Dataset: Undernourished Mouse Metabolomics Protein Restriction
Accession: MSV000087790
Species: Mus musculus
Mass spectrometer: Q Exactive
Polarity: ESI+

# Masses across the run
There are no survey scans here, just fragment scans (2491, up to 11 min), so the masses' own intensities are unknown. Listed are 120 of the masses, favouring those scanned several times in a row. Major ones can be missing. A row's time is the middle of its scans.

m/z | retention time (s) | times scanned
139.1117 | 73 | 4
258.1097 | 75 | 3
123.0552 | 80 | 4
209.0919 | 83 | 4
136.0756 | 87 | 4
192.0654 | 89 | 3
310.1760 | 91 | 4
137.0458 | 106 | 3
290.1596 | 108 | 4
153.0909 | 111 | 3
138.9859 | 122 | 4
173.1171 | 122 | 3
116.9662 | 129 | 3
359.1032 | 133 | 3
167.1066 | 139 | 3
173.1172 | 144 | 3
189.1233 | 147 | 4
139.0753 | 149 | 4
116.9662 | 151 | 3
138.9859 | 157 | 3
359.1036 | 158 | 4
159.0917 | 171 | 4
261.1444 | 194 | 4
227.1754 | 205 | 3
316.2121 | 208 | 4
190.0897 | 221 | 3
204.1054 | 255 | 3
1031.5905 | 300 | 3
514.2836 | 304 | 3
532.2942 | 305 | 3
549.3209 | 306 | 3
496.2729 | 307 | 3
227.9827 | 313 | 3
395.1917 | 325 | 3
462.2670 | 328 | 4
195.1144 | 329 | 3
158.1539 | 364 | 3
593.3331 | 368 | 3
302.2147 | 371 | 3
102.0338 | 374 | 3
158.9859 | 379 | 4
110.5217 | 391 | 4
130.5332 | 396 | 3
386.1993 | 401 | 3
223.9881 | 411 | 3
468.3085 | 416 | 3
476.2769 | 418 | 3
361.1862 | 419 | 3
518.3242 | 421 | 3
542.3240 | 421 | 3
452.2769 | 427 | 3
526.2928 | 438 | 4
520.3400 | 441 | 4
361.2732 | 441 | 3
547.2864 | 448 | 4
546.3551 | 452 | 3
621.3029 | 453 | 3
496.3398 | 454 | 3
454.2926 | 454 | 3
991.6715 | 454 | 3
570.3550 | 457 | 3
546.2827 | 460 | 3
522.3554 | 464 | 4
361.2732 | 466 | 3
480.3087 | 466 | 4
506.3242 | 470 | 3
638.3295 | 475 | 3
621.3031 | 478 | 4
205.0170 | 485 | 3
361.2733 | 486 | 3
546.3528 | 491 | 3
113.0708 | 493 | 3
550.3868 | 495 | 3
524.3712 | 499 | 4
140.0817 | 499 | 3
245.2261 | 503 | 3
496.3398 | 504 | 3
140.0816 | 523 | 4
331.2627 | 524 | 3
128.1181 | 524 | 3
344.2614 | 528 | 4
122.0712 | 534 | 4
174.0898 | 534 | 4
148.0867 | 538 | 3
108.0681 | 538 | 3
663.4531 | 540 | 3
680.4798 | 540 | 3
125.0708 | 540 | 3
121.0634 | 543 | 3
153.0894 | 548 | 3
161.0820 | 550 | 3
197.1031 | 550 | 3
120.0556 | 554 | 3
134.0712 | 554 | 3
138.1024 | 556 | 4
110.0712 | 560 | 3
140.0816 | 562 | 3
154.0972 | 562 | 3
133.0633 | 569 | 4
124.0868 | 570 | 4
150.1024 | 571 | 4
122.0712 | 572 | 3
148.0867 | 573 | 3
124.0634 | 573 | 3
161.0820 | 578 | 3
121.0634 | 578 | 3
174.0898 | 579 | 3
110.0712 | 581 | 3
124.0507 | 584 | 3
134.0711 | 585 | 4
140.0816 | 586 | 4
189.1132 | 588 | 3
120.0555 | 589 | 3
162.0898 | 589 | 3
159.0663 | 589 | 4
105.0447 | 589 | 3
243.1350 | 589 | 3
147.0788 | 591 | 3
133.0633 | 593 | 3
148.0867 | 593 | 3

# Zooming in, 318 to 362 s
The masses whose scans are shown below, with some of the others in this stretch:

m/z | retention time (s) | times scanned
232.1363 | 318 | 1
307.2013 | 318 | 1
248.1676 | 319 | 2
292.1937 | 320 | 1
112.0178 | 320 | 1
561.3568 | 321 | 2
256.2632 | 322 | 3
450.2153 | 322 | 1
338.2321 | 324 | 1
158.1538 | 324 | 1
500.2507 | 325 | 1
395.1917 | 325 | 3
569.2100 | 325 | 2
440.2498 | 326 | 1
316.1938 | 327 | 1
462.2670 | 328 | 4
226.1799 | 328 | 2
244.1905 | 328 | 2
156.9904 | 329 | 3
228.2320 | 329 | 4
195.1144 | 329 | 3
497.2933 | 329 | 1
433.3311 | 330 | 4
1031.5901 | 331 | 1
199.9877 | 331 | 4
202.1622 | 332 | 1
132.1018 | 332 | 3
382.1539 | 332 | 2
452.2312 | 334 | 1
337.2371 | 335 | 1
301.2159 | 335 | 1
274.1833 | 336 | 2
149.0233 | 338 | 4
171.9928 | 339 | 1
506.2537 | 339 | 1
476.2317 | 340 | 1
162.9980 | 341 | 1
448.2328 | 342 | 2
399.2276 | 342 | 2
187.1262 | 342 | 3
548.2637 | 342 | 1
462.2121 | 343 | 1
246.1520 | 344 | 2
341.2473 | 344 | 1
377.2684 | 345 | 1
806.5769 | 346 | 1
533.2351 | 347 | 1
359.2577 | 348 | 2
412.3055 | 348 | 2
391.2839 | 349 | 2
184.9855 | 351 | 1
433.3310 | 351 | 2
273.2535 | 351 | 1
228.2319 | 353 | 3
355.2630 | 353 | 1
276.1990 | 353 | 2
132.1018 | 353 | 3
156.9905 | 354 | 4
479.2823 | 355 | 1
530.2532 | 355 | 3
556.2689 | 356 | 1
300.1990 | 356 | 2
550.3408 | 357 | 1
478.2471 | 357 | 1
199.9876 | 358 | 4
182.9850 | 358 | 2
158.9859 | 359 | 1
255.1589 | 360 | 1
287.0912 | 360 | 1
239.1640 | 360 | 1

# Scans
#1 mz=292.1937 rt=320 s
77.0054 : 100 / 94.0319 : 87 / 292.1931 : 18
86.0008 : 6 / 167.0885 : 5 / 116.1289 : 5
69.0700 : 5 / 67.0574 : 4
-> Ion formula probably C14H30NO3S+. This ion alone may not settle the call. Estimated probability 0.55.
Assigned peaks:
m/z 292.1931 C14H30NO3S+ (precursor)
m/z 94.0319 C2H8NOS+
m/z 77.0054 C2H5OS+
m/z 69.0700 C5H9+

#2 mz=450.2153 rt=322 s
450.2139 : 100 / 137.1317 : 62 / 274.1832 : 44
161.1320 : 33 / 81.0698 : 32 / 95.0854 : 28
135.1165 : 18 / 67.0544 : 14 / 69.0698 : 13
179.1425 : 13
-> Losses from the precursor: C6H8O6 to 274.1832. Low-mass fragments fit 161.1320 C12H17+, 137.1317 C10H17+, 135.1165 C10H15+, 95.0854 C7H11+, 81.0698 C6H9+, 69.0698 C5H9+, 67.0544 C5H7+. Formula candidates: C20H36NO8S+ 0.44.

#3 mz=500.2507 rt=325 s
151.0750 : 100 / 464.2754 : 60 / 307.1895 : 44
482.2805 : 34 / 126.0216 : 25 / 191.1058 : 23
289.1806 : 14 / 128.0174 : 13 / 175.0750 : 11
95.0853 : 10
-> Ion C24H38NO10+, likely [M+NH4]+ of C24H34O10; structure open. A better scan would help confirm this. Estimated probability 0.78.
Assigned peaks:
m/z 307.1895 C18H27O4+
m/z 191.1058 C12H15O2+
m/z 175.0750 C11H11O2+
m/z 151.0750 C9H11O2+
m/z 95.0853 C7H11+

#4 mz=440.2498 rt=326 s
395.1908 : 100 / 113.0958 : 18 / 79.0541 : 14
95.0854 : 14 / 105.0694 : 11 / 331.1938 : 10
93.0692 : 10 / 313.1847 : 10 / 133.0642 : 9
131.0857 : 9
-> Losses from the precursor: C2H7N to 395.1908. Low-mass fragments fit 133.0642 C9H9O+, 131.0857 C10H11+, 113.0958 C7H13O+, 105.0694 C8H9+, 95.0854 C7H11+, 93.0692 C7H9+, 79.0541 C6H7+. Formula candidates: C19H38NO10+ 0.12; C20H42NO5S2+ 0.09.

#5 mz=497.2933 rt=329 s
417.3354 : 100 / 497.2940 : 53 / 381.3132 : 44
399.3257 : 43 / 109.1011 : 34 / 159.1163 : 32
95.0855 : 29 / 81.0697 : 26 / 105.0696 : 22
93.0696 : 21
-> Ion formula probably C27H45O6S+. Estimated probability 0.86. Class: Steroids and steroid derivatives.
Assigned peaks:
m/z 497.2940 C27H45O6S+ (precursor)
m/z 417.3354 C27H45O3+
m/z 399.3257 C27H43O2+
m/z 159.1163 C12H15+
m/z 109.1011 C8H13+
m/z 105.0696 C8H9+
m/z 95.0855 C7H11+
m/z 93.0696 C7H9+
m/z 81.0697 C6H9+

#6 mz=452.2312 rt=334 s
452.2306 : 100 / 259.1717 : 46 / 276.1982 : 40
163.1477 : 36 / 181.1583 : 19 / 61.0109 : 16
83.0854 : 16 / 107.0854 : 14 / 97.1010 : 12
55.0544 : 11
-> Losses from the precursor: C6H8O6 to 276.1982. Low-mass fragments fit 163.1477 C12H19+, 107.0854 C8H11+, 97.1010 C7H13+, 83.0854 C6H11+, 55.0544 C4H7+. Formula candidates: C20H38NO8S+ 0.28.

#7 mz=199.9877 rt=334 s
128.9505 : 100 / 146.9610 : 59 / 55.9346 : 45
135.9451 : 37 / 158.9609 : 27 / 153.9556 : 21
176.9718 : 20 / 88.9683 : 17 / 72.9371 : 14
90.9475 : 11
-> Likely inorganic or metal-containing ion. Estimated probability 0.80.

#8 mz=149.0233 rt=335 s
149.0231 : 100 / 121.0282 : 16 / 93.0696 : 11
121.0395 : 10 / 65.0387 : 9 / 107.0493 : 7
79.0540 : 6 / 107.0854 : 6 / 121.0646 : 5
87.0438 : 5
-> The ion is C8H5O3+.

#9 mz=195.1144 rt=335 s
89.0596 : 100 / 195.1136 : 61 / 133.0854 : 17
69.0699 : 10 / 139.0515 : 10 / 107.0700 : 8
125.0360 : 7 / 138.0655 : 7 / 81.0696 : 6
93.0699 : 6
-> The ion is C8H20O3P+.

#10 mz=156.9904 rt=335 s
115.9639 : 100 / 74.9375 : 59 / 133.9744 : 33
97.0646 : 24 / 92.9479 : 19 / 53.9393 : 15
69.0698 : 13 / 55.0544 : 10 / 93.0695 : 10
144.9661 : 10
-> Likely inorganic or metal-containing ion. Estimated probability 0.80.

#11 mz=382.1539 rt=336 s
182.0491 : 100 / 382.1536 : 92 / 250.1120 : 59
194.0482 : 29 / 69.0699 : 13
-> [M+H]+ of C16H23N5O4S, probably CSc1nc(NCC=C(C)C)c2ncn(C3OC(CO)C(O)C3O)c2n1. Estimated probability 0.78. Class: Purine nucleosides.
Assigned peaks:
m/z 382.1536 C16H24N5O4S+ (precursor)
m/z 250.1120 C11H16N5S+
m/z 182.0491 C6H8N5S+
m/z 69.0699 C5H9+
Candidates for C16H23N5O4S [M+H]+, with the chance of each:
CSc1nc(NCC=C(C)C)c2ncn(C3OC(CO)C(O)C3O)c2n1 (0.78)
none of these (0.22)

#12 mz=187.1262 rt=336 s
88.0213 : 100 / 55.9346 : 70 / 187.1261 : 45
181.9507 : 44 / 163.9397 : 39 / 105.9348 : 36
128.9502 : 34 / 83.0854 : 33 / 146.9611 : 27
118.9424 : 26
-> The ion is C9H19N2S+. A better scan would help confirm this. Much of the strong signal is not assigned to this ion.

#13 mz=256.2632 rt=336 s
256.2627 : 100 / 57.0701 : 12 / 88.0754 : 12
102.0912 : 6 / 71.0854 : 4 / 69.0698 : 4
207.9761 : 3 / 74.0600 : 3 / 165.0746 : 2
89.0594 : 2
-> Likely Palmitamide, CCCCCCCCCCCCCCCC(N)=O or a close isomer (C16H33NO, [M+H]+). Estimated probability 0.82. Class: Fatty Acyls.
Assigned peaks:
m/z 256.2627 C16H34NO+ (precursor)
m/z 102.0912 C5H12NO+
m/z 88.0754 C4H10NO+
m/z 74.0600 C3H8NO+
m/z 71.0854 C5H11+
m/z 69.0698 C5H9+
m/z 57.0701 C4H9+

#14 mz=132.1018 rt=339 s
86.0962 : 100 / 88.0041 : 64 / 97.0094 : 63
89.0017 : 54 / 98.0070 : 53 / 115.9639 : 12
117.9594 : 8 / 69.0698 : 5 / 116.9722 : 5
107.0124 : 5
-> Tentatively Leucine, CC(C)CC(N)C(=O)O or a related isomer (C6H13NO2, [M+H]+). Much of the strong signal is not assigned to this ion.

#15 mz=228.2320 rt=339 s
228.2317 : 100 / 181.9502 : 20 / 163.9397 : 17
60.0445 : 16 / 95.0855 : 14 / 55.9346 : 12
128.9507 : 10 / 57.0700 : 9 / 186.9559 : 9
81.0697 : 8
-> Ion C14H30NO+, likely [M+H]+ of C14H29NO; structure open.

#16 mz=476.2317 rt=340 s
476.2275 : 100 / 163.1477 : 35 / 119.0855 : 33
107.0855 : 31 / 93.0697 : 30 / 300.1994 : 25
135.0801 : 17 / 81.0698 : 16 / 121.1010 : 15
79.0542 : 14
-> Losses from the precursor: C6H8O6 to 300.1994. Low-mass fragments fit 163.1477 C12H19+, 135.0801 C9H11O+, 121.1010 C9H13+, 119.0855 C9H11+, 107.0855 C8H11+, 93.0697 C7H9+, 81.0698 C6H9+, 79.0542 C6H7+.

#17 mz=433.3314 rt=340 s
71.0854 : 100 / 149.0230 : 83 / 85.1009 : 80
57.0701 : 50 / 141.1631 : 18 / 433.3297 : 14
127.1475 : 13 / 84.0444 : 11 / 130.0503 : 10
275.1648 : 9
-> Ion C27H45O4+, likely [M+H]+ of C27H44O4; structure open. Estimated probability 0.89. Class: Benzene and substituted derivatives.
Assigned peaks:
m/z 433.3297 C27H45O4+ (precursor)
m/z 149.0230 C8H5O3+
m/z 141.1631 C10H21+
m/z 127.1475 C9H19+
m/z 85.1009 C6H13+
m/z 71.0854 C5H11+
m/z 57.0701 C4H9+
Candidates for C27H44O4 [M+H]+, with the chance of each:
CC(C)CCCCCCCOC(=O)c1ccccc1C(=O)OCCCCCCC(C)C (0.14)
2-O-decyl 1-O-nonyl benzene-1,2-dicarboxylate, CCCCCCCCCCOC(=O)c1ccccc1C(=O)OCCCCCCCCC (0.09)
none of these (0.77)

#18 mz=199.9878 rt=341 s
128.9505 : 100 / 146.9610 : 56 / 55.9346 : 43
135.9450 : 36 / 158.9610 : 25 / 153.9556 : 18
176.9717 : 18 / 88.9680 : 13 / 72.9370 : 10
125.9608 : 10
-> Likely inorganic or metal-containing ion. Estimated probability 0.80.

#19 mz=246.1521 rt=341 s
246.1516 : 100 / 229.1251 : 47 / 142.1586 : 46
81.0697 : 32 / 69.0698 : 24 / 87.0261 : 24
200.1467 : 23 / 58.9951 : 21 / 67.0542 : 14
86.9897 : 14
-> [M+H]+ of C12H23NO2S, probably 2-octyl-1,3-thiazolidine-4-carboxylic acid, CCCCCCCCC1NC(C(=O)O)CS1. Estimated probability 0.70. Class: Carboxylic acids and derivatives.
Assigned peaks:
m/z 246.1516 C12H24NO2S+ (precursor)
m/z 229.1251 C12H21O2S+
m/z 200.1467 C11H22NS+
m/z 142.1586 C9H20N+
m/z 87.0261 C4H7S+
m/z 86.9897 C3H3OS+
m/z 81.0697 C6H9+
m/z 69.0698 C5H9+
m/z 67.0542 C5H7+
m/z 58.9951 C2H3S+
Candidates for C12H23NO2S [M+H]+, with the chance of each:
2-octyl-1,3-thiazolidine-4-carboxylic acid, CCCCCCCCC1NC(C(=O)O)CS1 (0.70)
none of these (0.30)

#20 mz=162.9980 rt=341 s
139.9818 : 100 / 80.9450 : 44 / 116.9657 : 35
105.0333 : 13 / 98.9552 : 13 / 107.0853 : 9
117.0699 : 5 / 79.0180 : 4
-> Likely inorganic or metal-containing ion. Estimated probability 0.80.

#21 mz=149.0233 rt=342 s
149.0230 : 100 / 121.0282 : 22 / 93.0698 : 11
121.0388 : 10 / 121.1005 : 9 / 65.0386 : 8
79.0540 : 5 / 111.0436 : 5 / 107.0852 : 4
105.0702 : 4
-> The ion is C8H5O3+.

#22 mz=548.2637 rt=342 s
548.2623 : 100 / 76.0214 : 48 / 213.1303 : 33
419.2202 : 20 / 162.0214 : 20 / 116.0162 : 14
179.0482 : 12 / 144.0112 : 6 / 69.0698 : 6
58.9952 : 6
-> Ion C24H42N3O9S+, likely [M+H]+ of C24H41N3O9S; structure open. Estimated probability 0.84.
Assigned peaks:
m/z 548.2623 C24H42N3O9S+ (precursor)
m/z 419.2202 C19H35N2O6S+
m/z 213.1303 C12H21OS+
m/z 162.0214 C5H8NO3S+
m/z 144.0112 C5H6NO2S+
m/z 116.0162 C4H6NOS+
m/z 76.0214 C2H6NS+
m/z 69.0698 C5H9+
m/z 58.9952 C2H3S+
Candidates for C24H41N3O9S [M+H]+, with the chance of each:
CCCCCCCCCC(=O)CC(CC(=O)O)SCC(NC(=O)CCC(N)C(=O)O)C(=O)NCC(=O)O (in silico) (0.18)
none of these (0.82)

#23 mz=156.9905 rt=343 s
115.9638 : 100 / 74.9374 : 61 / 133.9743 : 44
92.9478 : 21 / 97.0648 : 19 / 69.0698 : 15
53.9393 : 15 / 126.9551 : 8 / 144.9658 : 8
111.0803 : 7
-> Likely inorganic or metal-containing ion. Estimated probability 0.80.

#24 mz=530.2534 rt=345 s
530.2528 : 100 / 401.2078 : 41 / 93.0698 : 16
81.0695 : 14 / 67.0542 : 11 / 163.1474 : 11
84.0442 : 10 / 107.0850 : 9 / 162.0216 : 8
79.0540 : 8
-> Ion formula probably C24H40N3O8S+. This ion alone may not settle the call. Estimated probability 0.79.
Assigned peaks:
m/z 530.2528 C24H40N3O8S+ (precursor)
m/z 163.1474 C12H19+
m/z 162.0216 C5H8NO3S+
m/z 107.0850 C8H11+
m/z 93.0698 C7H9+
m/z 84.0442 C4H6NO+
m/z 81.0695 C6H9+
m/z 79.0540 C6H7+
m/z 67.0542 C5H7+

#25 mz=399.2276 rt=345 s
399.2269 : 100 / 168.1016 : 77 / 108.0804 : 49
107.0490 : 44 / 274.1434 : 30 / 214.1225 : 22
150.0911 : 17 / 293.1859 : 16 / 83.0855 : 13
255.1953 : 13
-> Ion C23H31N2O4+, likely [M+H]+ of C23H30N2O4; structure open. Estimated probability 0.80.
Assigned peaks:
m/z 399.2269 C23H31N2O4+ (precursor)
m/z 293.1859 C16H25N2O3+
m/z 274.1434 C16H20NO3+
m/z 255.1953 C15H27O3+
m/z 214.1225 C14H16NO+
m/z 168.1016 C9H14NO2+
m/z 150.0911 C9H12NO+
m/z 108.0804 C7H10N+
m/z 107.0490 C7H7O+
m/z 83.0855 C6H11+

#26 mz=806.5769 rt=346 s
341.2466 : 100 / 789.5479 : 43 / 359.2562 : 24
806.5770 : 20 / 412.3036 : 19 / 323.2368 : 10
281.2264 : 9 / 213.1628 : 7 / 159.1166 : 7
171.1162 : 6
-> Likely Norcholic acid, CC(CC(=O)O)C1CCC2C3C(O)CC4CC(O)CCC4(C)C3CC(O)C12C or a close isomer (C23H38O5, [2M+NH4]+). Estimated probability 0.84. Class: Steroids and steroid derivatives. This ion alone may not settle the call.
Assigned peaks:
m/z 806.5770 C46H80NO10+ (precursor)
m/z 789.5479 C46H77O10+
m/z 412.3036 C23H42NO5+
m/z 359.2562 C23H35O3+
m/z 341.2466 C23H33O2+
m/z 323.2368 C23H31O+
m/z 281.2264 C21H29+
m/z 213.1628 C16H21+
m/z 171.1162 C13H15+
m/z 159.1166 C12H15+

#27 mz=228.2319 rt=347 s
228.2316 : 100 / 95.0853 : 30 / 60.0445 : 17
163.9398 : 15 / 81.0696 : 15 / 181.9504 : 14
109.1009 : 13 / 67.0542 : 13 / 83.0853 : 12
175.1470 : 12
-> Ion C14H30NO+, likely [M+H]+ of C14H29NO; structure open. Estimated probability 0.78.
Assigned peaks:
m/z 228.2316 C14H30NO+ (precursor)
m/z 109.1009 C8H13+
m/z 95.0853 C7H11+
m/z 83.0853 C6H11+
m/z 81.0696 C6H9+
m/z 67.0542 C5H7+
m/z 60.0445 C2H6NO+

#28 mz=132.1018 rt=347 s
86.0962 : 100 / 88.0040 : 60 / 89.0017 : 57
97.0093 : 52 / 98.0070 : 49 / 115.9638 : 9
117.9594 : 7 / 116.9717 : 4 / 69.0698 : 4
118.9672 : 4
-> Tentatively Leucine, CC(C)CC(N)C(=O)O or a related isomer (C6H13NO2, [M+H]+). Much of the strong signal is not assigned to this ion.

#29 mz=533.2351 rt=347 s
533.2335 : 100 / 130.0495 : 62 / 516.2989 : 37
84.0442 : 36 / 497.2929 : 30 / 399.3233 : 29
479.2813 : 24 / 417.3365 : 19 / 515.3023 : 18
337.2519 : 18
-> Low-mass fragments fit 130.0495 C5H8NO3+, 84.0442 C4H6NO+. Commonly read as 84.0442 (glutamate or glutamine fragment), though other structures fit.

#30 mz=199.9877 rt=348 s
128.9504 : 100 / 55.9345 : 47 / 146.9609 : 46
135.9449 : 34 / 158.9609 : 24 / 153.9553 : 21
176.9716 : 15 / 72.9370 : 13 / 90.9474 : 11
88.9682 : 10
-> Likely inorganic or metal-containing ion. Estimated probability 0.80.

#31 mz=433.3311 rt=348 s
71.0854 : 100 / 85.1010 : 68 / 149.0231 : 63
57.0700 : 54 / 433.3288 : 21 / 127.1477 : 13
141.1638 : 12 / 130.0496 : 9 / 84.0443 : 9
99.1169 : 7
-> Ion C27H45O4+, likely [M+H]+ of C27H44O4; structure open. Estimated probability 0.90. Class: Benzene and substituted derivatives.
Assigned peaks:
m/z 433.3288 C27H45O4+ (precursor)
m/z 149.0231 C8H5O3+
m/z 141.1638 C10H21+
m/z 127.1477 C9H19+
m/z 99.1169 C7H15+
m/z 85.1010 C6H13+
m/z 71.0854 C5H11+
m/z 57.0700 C4H9+
Candidates for C27H44O4 [M+H]+, with the chance of each:
CC(C)CCCCCCCOC(=O)c1ccccc1C(=O)OCCCCCCC(C)C (0.14)
2-O-decyl 1-O-nonyl benzene-1,2-dicarboxylate, CCCCCCCCCCOC(=O)c1ccccc1C(=O)OCCCCCCCCC (0.09)
none of these (0.77)

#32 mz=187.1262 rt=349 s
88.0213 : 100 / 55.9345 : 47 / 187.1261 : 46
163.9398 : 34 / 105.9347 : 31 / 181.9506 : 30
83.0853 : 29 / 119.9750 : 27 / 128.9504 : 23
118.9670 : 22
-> The ion is C9H19N2S+. A better scan would help confirm this. Much of the strong signal is not assigned to this ion.

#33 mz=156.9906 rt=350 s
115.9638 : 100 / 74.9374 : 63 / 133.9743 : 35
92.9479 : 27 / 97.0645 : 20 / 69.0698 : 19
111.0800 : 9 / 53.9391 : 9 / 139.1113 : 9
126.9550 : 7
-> Likely inorganic or metal-containing ion. Estimated probability 0.80.

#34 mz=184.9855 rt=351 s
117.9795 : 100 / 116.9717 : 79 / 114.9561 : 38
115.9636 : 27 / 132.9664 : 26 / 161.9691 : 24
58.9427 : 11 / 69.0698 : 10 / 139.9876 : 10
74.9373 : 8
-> Likely inorganic or metal-containing ion. Estimated probability 0.80.

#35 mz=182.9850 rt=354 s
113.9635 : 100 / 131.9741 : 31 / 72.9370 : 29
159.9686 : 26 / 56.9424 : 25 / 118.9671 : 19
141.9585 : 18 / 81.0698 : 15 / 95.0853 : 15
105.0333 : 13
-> Likely inorganic or metal-containing ion. A better scan would help confirm this. Estimated probability 0.78.

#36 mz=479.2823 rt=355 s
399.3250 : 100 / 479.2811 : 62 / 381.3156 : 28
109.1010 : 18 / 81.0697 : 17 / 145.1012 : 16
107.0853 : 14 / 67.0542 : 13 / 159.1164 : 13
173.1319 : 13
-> Ion C27H43O5S+, likely [M+H-2H2O]+ of C27H46O7S; structure open. Estimated probability 0.78. Class: Steroids and steroid derivatives.
Assigned peaks:
m/z 479.2811 C27H43O5S+ (precursor)
m/z 399.3250 C27H43O2+
m/z 381.3156 C27H41O+
m/z 173.1319 C13H17+
m/z 159.1164 C12H15+
m/z 145.1012 C11H13+
m/z 109.1010 C8H13+
m/z 107.0853 C8H11+
m/z 81.0697 C6H9+
m/z 67.0542 C5H7+

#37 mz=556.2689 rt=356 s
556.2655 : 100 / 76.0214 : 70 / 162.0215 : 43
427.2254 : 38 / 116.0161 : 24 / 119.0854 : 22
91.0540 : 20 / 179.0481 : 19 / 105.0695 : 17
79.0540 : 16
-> Losses from the precursor: C5H7NO3 to 427.2254. Low-mass fragments fit 119.0854 C9H11+, 105.0695 C8H9+, 91.0540 C7H7+, 79.0540 C6H7+. Commonly read as 91.0540 (benzyl or tropylium), though other structures fit. Formula candidates: C26H42N3O8S+ 0.20.

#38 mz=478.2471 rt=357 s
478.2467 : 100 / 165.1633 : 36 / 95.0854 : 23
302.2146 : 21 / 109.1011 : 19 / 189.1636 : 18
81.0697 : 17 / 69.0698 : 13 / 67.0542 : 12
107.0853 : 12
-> Losses from the precursor: C6H8O6 to 302.2146. Low-mass fragments fit 165.1633 C12H21+, 109.1011 C8H13+, 107.0853 C8H11+, 95.0854 C7H11+, 81.0697 C6H9+, 69.0698 C5H9+, 67.0542 C5H7+.

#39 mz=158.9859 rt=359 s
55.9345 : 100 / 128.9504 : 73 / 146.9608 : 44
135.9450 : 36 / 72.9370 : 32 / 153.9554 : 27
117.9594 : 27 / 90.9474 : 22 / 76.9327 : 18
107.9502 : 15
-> Likely inorganic or metal-containing ion. Estimated probability 0.80.

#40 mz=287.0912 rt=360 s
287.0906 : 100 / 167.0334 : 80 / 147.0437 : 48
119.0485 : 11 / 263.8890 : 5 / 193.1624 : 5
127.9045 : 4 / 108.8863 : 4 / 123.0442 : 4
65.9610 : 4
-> Tentatively Sakuranetin, COc1cc(O)c2c(c1)OC(c1ccc(O)cc1)CC2=O (C16H14O5, [M+H]+). Estimated probability 0.50. Class: Flavonoids.
Assigned peaks:
m/z 287.0906 C16H15O5+ (precursor)
m/z 167.0334 C8H7O4+
m/z 147.0437 C9H7O2+
m/z 123.0442 C7H7O2+
m/z 119.0485 C8H7O+
Candidates for C16H14O5 [M+H]+, with the chance of each:
Sakuranetin, COc1cc(O)c2c(c1)OC(c1ccc(O)cc1)CC2=O (0.50)
none of these (0.50)

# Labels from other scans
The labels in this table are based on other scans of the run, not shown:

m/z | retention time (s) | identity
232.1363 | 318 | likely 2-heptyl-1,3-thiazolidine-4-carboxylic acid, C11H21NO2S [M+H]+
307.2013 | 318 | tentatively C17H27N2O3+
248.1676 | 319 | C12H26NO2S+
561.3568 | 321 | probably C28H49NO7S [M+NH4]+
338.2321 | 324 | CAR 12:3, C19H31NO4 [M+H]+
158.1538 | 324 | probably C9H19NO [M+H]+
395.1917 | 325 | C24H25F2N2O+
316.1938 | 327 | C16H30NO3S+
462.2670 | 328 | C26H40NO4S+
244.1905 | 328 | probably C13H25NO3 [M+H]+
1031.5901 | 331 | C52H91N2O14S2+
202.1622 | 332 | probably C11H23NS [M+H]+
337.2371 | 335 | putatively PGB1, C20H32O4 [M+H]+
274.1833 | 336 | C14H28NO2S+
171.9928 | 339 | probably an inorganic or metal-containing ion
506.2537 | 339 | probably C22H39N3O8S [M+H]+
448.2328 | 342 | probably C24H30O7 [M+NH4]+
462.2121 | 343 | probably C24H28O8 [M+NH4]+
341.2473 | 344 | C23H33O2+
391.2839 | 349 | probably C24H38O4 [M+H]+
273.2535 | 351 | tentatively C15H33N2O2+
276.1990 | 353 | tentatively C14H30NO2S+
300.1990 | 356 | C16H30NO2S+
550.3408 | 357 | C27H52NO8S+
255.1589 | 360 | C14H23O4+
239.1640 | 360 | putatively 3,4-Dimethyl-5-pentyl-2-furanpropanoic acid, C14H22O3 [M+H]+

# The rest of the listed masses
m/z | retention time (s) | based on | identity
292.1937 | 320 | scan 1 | tentatively C14H30NO3S+
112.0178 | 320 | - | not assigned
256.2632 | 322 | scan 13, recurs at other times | likely Palmitamide or an isomer, C16H33NO [M+H]+, usually a lab contaminant (perhaps background, or a peak's tail)
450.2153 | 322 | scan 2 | not assigned
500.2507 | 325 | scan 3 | probably C24H34O10 [M+NH4]+
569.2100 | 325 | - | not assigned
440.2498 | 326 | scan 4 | not assigned
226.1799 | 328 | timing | probably [M+H-H2O]+ of the molecule that gives 244.1905 (C13H25NO3)
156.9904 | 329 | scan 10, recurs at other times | probably an inorganic or metal-containing ion (perhaps background, or a peak's tail)
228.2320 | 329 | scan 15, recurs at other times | probably C14H29NO [M+H]+ (perhaps background, or a peak's tail)
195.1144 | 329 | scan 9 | probably C8H20O3P+
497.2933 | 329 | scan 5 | tentatively C27H45O6S+
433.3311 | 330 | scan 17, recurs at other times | probably C27H44O4 [M+H]+ (perhaps background, or a peak's tail)
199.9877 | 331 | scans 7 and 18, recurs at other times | probably an inorganic or metal-containing ion (perhaps background, or a peak's tail)
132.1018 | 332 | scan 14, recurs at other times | tentatively Leucine or an isomer, C6H13NO2 [M+H]+ (the spectrum may be mixed) (perhaps background, or a peak's tail)
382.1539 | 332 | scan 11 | likely CSc1nc(NCC=C(C)C)c2ncn(C3OC(CO)C(O)C3O)c2n1, C16H23N5O4S [M+H]+
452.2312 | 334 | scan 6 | not assigned
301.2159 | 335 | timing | probably [M+H-2H2O]+ of the molecule that gives 337.2371 (putatively PGB1)
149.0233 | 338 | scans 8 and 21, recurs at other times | probably C8H5O3+ (perhaps background, or a peak's tail)
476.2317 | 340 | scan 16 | not assigned
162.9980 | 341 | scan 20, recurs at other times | probably an inorganic or metal-containing ion (perhaps background, or a peak's tail)
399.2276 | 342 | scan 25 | probably C23H30N2O4 [M+H]+
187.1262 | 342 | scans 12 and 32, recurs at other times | probably C9H19N2S+ (the spectrum may be mixed) (perhaps background, or a peak's tail)
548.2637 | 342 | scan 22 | probably C24H41N3O9S [M+H]+
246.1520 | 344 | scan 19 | likely 2-octyl-1,3-thiazolidine-4-carboxylic acid, C12H23NO2S [M+H]+
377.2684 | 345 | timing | probably [M+H-H2O]+ of the molecule that gives 806.5769 (likely Norcholic acid or an isomer)
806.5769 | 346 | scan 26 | likely Norcholic acid or an isomer, C23H38O5 [2M+NH4]+
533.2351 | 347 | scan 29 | not assigned
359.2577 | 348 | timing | probably [M+H-2H2O]+ of the molecule that gives 806.5769 (likely Norcholic acid or an isomer)
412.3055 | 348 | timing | probably [M+NH4]+ of the molecule that gives 806.5769 (likely Norcholic acid or an isomer)
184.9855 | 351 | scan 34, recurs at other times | probably an inorganic or metal-containing ion (perhaps background, or a peak's tail)
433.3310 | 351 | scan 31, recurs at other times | probably C27H44O4 [M+H]+ (perhaps background, or a peak's tail)
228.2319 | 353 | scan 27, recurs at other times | probably C14H29NO [M+H]+ (perhaps background, or a peak's tail)
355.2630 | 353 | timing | probably [M+H-2H2O]+ of the molecule that gives 391.2839 (C24H38O4)
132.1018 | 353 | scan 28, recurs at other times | tentatively Leucine or an isomer, C6H13NO2 [M+H]+ (the spectrum may be mixed) (perhaps background, or a peak's tail)
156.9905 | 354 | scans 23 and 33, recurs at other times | probably an inorganic or metal-containing ion (perhaps background, or a peak's tail)
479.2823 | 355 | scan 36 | probably C27H46O7S [M+H-2H2O]+
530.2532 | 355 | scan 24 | tentatively C24H40N3O8S+
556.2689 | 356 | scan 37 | not assigned
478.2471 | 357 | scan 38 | not assigned
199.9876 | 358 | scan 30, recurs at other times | probably an inorganic or metal-containing ion (perhaps background, or a peak's tail)
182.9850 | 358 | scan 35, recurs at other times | probably an inorganic or metal-containing ion (perhaps background, or a peak's tail)
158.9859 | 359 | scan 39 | probably an inorganic or metal-containing ion
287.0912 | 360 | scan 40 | tentatively Sakuranetin, C16H14O5 [M+H]+

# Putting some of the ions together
- At 328 s, 2 masses probably come from one molecule, C13H25NO3: 244.1905 [M+H]+ and 226.1799 [M+H-H2O]+.
- At 335 s, 2 masses probably come from one molecule, putatively PGB1 (C20H32O4): 337.2371 [M+H]+ and 301.2159 [M+H-2H2O]+.
- At 346 s, 4 masses probably come from one molecule, likely Norcholic acid or an isomer (C23H38O5): 806.5769 [2M+NH4]+, 412.3055 [M+NH4]+, 377.2684 [M+H-H2O]+ and 359.2577 [M+H-2H2O]+.
- At 349 s, 2 masses probably come from one molecule, C24H38O4: 391.2839 [M+H]+ and 355.2630 [M+H-2H2O]+.